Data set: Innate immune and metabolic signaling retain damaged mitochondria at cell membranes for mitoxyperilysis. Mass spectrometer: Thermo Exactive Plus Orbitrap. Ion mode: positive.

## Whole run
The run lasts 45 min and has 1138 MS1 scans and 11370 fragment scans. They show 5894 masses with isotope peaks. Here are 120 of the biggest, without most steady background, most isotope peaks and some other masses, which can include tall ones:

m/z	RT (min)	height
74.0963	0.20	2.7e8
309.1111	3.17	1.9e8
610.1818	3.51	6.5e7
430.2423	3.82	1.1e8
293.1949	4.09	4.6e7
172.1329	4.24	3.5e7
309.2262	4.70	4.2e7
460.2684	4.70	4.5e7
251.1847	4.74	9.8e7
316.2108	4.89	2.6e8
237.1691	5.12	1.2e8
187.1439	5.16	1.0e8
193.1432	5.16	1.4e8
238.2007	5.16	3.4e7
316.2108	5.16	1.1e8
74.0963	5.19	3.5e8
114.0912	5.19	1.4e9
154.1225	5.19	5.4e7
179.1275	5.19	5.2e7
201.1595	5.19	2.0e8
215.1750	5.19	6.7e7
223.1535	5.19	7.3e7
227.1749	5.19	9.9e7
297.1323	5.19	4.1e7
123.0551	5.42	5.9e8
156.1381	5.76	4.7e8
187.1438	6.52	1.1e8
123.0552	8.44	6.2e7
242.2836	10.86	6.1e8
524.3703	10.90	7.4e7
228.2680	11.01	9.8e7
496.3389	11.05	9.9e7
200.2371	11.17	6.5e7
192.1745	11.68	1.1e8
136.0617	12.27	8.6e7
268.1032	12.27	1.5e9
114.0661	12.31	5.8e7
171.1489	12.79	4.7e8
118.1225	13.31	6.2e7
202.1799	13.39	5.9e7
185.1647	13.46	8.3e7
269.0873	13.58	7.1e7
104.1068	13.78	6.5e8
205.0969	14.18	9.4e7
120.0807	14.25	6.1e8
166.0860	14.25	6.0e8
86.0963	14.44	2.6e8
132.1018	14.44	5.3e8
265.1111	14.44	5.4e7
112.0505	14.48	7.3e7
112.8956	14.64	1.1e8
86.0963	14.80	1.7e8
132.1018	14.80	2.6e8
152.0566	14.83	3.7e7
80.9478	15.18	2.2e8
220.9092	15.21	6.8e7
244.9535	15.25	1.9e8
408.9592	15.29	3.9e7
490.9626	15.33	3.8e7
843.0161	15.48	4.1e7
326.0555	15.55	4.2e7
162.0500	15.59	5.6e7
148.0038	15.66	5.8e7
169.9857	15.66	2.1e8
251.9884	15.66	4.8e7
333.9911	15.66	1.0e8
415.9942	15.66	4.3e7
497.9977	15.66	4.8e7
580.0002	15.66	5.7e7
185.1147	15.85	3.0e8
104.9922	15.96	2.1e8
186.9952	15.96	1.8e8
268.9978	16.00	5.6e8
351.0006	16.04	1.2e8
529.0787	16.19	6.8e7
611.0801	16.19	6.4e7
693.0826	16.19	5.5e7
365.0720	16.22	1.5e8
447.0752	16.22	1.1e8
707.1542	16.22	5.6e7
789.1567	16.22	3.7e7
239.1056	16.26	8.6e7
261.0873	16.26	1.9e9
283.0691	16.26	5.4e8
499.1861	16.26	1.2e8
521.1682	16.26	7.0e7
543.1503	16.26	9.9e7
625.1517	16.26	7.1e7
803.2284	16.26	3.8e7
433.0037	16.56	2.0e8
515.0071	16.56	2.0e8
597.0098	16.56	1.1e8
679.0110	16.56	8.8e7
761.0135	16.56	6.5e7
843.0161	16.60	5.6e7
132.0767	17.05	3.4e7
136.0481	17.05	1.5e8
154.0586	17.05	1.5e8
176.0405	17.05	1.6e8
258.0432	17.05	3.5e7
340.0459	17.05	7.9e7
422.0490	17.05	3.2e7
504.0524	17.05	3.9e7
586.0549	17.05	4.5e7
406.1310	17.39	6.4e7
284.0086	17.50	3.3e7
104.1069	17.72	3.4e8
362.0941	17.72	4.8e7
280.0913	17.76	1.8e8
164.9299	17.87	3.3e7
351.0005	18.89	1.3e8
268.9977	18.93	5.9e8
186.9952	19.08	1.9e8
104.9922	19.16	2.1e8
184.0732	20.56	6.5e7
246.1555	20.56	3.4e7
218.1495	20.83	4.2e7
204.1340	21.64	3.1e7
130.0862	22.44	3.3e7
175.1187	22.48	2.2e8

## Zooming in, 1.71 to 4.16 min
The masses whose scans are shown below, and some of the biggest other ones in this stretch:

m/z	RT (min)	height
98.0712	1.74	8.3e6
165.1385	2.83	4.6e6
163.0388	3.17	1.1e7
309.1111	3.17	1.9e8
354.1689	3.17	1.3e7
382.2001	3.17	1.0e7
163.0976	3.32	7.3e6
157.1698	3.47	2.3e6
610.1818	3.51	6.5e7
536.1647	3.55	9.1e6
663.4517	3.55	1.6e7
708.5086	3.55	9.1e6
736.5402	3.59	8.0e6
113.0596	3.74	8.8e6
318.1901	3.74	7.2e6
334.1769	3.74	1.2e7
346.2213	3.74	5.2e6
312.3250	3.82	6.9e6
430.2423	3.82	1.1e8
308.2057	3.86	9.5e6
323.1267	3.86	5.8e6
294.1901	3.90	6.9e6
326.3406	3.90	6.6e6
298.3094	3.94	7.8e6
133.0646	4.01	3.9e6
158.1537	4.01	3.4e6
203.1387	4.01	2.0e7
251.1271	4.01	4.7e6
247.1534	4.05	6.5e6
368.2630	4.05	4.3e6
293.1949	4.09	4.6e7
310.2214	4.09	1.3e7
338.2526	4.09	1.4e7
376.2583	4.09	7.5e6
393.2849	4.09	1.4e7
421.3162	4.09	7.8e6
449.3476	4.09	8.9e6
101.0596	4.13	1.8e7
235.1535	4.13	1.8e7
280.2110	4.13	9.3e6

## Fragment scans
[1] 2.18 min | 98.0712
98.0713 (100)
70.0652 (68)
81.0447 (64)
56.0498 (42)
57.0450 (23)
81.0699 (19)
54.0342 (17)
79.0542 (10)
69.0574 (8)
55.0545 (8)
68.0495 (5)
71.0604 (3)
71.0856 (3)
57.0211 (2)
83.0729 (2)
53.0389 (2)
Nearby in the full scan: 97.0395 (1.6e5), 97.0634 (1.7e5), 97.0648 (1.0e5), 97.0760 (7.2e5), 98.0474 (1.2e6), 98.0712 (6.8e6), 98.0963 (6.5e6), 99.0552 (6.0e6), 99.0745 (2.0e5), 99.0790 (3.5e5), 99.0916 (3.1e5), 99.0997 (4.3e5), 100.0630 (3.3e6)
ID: Composition C4H8N3+; not identified further. The spectrum may be mixed.
Assigned peaks:
98.0713: C4H8N3+ (precursor)
81.0447: C4H5N2+ (NH3 lost)
71.0604: C3H7N2+ (HCN lost)
57.0450: C2H5N2+ (C2H3N lost)
56.0498: C3H6N+ (CH2N2 lost)
54.0342: C3H4N+ (CH4N2 lost)

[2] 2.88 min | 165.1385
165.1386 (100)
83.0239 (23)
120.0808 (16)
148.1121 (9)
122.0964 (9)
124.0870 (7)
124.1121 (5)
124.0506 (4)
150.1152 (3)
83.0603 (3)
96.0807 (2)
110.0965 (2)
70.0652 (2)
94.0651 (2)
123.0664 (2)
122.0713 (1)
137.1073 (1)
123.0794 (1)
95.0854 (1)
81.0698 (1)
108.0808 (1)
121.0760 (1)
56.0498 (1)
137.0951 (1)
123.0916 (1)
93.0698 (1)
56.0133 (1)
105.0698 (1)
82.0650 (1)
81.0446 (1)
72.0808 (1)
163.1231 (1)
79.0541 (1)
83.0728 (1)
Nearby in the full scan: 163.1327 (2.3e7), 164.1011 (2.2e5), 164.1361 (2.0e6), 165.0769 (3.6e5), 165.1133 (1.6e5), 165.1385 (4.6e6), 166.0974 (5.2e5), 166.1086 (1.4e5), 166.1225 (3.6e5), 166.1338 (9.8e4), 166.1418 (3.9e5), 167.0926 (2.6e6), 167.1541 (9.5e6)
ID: Likely formula C10H16N2 ([M+H]+, ion C10H17N2+).
Assigned peaks:
165.1386: C10H17N2+ (precursor)
148.1121: C10H14N+ (NH3 lost)
137.1073: C8H13N2+ (C2H4 lost)
124.1121: C8H14N+ (C2H3N lost)
122.0964: C8H12N+ (C2H5N lost)
120.0808: C8H10N+ (C2H7N lost)
110.0965: C7H12N+ (C3H5N lost)
96.0807: C6H10N+ (C4H7N lost)
94.0651: C6H8N+ (C4H9N lost)
83.0603: C4H7N2+ (C6H10 lost)
70.0652: C4H8N+ (C6H9N lost)

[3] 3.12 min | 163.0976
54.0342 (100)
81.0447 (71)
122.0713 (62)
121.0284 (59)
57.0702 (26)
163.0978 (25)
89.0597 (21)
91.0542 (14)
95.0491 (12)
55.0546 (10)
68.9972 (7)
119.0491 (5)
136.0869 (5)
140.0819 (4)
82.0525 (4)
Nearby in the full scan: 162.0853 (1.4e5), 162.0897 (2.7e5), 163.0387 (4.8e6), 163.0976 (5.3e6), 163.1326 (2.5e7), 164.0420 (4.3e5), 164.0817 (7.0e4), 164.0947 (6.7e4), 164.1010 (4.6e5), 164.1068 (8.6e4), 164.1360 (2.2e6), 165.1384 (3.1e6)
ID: Composition C8H11N4+; not identified further.
Assigned peaks:
163.0978: C8H11N4+ (precursor)
136.0869: C7H10N3+ (HCN lost)
122.0713: C6H8N3+ (C2H3N lost)
81.0447: C4H5N2+ (C4H6N2 lost)
57.0702: C4H9+ (C4H2N4 lost)
55.0546: C4H7+ (C4H4N4 lost)
54.0342: C3H4N+ (C5H7N3 lost)

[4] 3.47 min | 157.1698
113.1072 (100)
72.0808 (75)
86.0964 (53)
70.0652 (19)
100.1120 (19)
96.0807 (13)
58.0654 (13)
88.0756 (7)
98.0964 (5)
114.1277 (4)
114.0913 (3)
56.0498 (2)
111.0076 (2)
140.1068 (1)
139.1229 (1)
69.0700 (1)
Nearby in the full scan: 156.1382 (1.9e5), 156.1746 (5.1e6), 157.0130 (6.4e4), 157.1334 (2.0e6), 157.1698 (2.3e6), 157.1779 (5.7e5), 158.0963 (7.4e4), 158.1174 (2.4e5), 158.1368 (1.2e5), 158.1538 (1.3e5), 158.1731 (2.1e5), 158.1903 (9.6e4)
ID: Likely formula C9H20N2 ([M+H]+, ion C9H21N2+). The spectrum may be mixed.
Assigned peaks:
113.1072: C6H13N2+ (C3H8 lost)
100.1120: C6H14N+ (C3H7N lost)
98.0964: C6H12N+ (C3H9N lost)
86.0964: C5H12N+ (C4H9N lost)
72.0808: C4H10N+ (C5H11N lost)
70.0652: C4H8N+ (C5H13N lost)
58.0654: C3H8N+ (C6H13N lost)

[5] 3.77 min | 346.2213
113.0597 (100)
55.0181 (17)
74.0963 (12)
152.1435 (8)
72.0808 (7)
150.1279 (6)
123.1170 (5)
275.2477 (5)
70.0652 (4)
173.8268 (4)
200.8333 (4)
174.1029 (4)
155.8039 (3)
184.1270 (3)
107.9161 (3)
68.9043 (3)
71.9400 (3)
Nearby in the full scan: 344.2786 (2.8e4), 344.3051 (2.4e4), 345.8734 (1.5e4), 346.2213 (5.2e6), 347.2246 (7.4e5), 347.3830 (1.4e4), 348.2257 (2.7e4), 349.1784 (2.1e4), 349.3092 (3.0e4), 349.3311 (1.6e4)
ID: Best ion formula, uncertain: C17H32NO6+.
Assigned peaks:
152.1435: C10H18N+ (C7H14O6 lost)
150.1279: C10H16N+ (C7H16O6 lost)
123.1170: C9H15+
113.0597: C6H9O2+
74.0963: C4H12N+
72.0808: C4H10N+
70.0652: C4H8N+
55.0181: C3H3O+

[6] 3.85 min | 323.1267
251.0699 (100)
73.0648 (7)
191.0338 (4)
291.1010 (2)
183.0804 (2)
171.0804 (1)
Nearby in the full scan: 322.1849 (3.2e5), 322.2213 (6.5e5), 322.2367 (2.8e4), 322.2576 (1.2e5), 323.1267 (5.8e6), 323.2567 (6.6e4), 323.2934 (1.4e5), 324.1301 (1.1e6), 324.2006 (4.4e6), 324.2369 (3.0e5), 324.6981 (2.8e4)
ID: Level 2: Pyranocoumarin | C20H18O4 | [M+H]+ | COC1(C)CC(c2ccccc2)c2c(c3ccccc3oc2=O)O1.
Assigned peaks:
291.1010: C19H15O3+ (CH4O lost)
251.0699: C16H11O3+ (C4H8O lost)
191.0338: C10H7O4+ (C10H12 lost)
183.0804: C13H11O+ (C7H8O3 lost)
73.0648: C4H9O+

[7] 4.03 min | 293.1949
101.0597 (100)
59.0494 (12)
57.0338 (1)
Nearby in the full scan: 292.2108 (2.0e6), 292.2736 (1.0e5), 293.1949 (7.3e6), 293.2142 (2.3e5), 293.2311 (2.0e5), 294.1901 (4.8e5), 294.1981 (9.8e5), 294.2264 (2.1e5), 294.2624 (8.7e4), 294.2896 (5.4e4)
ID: Likely formula C14H28O6 ([M+H]+, ion C14H29O6+).
Assigned peaks:
101.0597: C5H9O2+ (C9H20O4 lost)
59.0494: C3H7O+

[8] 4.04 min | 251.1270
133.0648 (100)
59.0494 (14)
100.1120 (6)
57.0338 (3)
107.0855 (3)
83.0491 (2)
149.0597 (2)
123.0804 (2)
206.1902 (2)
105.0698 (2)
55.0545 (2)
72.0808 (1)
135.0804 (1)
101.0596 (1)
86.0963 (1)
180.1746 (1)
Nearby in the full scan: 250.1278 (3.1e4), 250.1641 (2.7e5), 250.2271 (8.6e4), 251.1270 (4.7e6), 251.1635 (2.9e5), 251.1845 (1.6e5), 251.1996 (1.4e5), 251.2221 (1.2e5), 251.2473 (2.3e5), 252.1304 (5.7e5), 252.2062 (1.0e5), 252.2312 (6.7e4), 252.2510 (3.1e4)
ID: Likely formula C14H18O4 ([M+H]+, ion C14H19O4+).
Assigned peaks:
133.0648: C9H9O+ (C5H10O3 lost)
59.0494: C3H7O+ (C11H12O3 lost)

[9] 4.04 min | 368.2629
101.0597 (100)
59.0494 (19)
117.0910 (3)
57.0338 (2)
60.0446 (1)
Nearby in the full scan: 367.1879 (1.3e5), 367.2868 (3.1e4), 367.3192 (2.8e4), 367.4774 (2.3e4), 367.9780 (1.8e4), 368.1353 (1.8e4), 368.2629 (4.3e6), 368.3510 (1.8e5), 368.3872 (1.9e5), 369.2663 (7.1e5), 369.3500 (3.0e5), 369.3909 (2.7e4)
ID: Likely formula C17H34O7 ([M+NH4]+, ion C17H38NO7+).
Assigned peaks:
101.0597: C5H9O2+
59.0494: C3H7O+
Chance of each structure for C17H34O7 [M+NH4]+:
0.08 CC(=O)OCC(C)OCC(C)OCC(C)OCC(C)OCC(C)O (in silico)
0.05 CC(=O)OCCCOCCCOCCCOCCCOCCCO (in silico)
0.03 CC(=O)OC(C)COC(C)COC(C)COC(C)COC(C)CO (in silico)
0.84 none of these

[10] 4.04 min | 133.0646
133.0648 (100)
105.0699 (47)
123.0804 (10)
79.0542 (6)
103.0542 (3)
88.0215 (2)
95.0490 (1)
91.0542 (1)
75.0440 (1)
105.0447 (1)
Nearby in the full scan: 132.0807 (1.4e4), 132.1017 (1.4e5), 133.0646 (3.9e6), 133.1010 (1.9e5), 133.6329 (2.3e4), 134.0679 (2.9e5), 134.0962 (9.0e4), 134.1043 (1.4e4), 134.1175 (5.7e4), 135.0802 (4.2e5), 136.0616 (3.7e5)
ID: Comes out with scan 8, whose fragments include this mass, so it may be a piece formed before the scan. Without that clue: Composition C9H9O+; not identified further.
Assigned peaks:
133.0648: C9H9O+ (precursor)
105.0699: C8H9+ (CO lost)
103.0542: C8H7+ (CH2O lost)
79.0542: C6H7+ (C3H2O lost)

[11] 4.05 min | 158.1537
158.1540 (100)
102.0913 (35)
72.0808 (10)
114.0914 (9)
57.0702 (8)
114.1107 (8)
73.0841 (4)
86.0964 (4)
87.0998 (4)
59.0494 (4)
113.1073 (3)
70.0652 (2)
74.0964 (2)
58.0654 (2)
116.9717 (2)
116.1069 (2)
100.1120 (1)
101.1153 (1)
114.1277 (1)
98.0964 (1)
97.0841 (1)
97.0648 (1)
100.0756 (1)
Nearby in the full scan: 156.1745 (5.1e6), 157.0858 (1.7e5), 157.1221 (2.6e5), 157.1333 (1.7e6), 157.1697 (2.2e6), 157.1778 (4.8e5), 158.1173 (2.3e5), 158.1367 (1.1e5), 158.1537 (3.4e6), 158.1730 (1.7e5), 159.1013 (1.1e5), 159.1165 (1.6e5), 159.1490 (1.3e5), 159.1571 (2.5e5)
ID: Composition C9H20NO+; not identified further.
Assigned peaks:
158.1540: C9H20NO+ (precursor)
116.1069: C6H14NO+ (C3H6 lost)
114.0914: C6H12NO+ (C3H8 lost)
102.0913: C5H12NO+ (C4H8 lost)
100.1120: C6H14N+ (C3H6O lost)
86.0964: C5H12N+ (C4H8O lost)
74.0964: C4H12N+ (C5H8O lost)
72.0808: C4H10N+ (C5H10O lost)
70.0652: C4H8N+ (C5H12O lost)
59.0494: C3H7O+ (C6H13N lost)
58.0654: C3H8N+ (C6H12O lost)
57.0702: C4H9+ (C5H11NO lost)

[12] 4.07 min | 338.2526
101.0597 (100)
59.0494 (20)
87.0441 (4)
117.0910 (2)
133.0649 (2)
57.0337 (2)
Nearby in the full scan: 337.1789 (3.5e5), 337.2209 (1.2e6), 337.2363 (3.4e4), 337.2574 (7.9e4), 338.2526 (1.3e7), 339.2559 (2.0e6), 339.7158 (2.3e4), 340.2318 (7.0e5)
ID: Composition C16H36NO6+; not identified further.
Assigned peaks:
101.0597: C5H9O2+
87.0441: C4H7O2+
59.0494: C3H7O+

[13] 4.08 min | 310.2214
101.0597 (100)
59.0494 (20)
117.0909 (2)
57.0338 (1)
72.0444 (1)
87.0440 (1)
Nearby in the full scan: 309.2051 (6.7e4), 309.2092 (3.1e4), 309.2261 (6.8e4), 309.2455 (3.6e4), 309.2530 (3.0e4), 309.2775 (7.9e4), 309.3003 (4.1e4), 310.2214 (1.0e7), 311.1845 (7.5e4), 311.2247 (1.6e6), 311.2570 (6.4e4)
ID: Appears at about the same time as scan 7, and the two masses fit one molecule, C14H28O6, as [M+H]+ there and [M+NH4]+ here. So this ion is probably C14H32NO6+.
Assigned peaks:
101.0597: C5H9O2+
59.0494: C3H7O+

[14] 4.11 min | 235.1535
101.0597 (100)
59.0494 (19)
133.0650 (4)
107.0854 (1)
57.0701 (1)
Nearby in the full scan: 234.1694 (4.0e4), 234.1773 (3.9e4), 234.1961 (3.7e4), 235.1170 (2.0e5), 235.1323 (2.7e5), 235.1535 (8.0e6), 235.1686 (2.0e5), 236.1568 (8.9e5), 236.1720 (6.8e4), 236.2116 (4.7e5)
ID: Likely formula C11H22O5 ([M+H]+, ion C11H23O5+).
Assigned peaks:
133.0650: C9H9O+
101.0597: C5H9O2+ (C6H14O3 lost)
59.0494: C3H7O+ (C8H16O4 lost)

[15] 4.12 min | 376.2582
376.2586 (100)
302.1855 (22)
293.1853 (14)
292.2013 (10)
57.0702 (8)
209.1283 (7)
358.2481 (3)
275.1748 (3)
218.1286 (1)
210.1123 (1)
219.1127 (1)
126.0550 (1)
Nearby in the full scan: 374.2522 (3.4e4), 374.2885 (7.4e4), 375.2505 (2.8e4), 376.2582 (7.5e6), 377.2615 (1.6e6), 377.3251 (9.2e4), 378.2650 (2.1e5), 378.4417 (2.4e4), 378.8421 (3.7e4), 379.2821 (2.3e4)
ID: Composition C21H34N3O3+; not identified further.
Assigned peaks:
376.2586: C21H34N3O3+ (precursor)
358.2481: C21H32N3O2+ (H2O lost)
302.1855: C17H24N3O2+ (C4H10O lost)
293.1853: C16H25N2O3+ (C5H9N lost)
292.2013: C16H26N3O2+ (C5H8O lost)
275.1748: C16H23N2O2+ (C5H11NO lost)
218.1286: C12H16N3O+ (C9H18O2 lost)
210.1123: C11H16NO3+ (C10H18N2 lost)
209.1283: C11H17N2O2+ (C10H17NO lost)
57.0702: C4H9+

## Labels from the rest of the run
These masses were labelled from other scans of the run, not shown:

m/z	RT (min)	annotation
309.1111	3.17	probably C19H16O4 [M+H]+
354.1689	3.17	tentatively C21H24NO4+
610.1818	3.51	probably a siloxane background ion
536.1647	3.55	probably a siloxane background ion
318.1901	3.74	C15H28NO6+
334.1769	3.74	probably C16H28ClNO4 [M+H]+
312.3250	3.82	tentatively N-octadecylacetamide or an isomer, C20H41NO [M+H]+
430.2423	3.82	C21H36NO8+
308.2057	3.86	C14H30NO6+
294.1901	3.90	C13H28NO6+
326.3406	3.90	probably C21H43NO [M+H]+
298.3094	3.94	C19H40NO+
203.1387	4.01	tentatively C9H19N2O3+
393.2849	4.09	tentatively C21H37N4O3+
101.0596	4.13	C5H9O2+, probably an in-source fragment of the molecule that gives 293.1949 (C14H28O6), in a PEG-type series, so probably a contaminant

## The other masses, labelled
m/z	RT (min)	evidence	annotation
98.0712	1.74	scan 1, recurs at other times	C4H8N3+ (the spectrum may be mixed) (perhaps background, or a peak's tail)
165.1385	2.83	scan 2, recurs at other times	probably C10H16N2 [M+H]+ (perhaps background, or a peak's tail)
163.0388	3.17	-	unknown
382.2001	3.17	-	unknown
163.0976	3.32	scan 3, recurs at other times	C8H11N4+ (perhaps background, or a peak's tail)
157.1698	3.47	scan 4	probably C9H20N2 [M+H]+ (the spectrum may be mixed)
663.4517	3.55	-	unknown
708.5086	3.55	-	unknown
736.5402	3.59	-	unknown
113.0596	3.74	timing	probably an in-source fragment of the molecule that gives 346.2213 (tentatively C17H32NO6+)
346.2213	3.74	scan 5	tentatively C17H32NO6+
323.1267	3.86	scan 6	putatively Pyranocoumarin, C20H18O4 [M+H]+
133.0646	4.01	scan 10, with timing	C9H9O+, probably an in-source fragment of the molecule that gives 251.1271 (C14H18O4)
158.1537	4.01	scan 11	C9H20NO+
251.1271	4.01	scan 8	probably C14H18O4 [M+H]+
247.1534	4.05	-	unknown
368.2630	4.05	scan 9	probably C17H34O7 [M+NH4]+
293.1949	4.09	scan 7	probably C14H28O6 [M+H]+, in a PEG-type series, so probably a contaminant
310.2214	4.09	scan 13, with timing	probably [M+NH4]+ of the molecule that gives 293.1949 (C14H28O6), in a PEG-type series, so probably a contaminant
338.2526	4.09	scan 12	C16H36NO6+
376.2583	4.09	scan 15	C21H34N3O3+
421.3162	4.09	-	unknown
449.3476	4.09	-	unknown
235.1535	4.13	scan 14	probably C11H22O5 [M+H]+, in a PEG-type series, so probably a contaminant
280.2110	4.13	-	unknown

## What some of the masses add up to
- At 4.01 min, 2 masses probably come from one molecule, C14H18O4: 251.1271 [M+H]+ and 133.0646 fragment.
- At 4.09 min, 3 masses probably come from one molecule, C14H28O6, in a PEG-type series, so probably a contaminant: 293.1949 [M+H]+, 310.2214 [M+NH4]+ and 101.0596 fragment.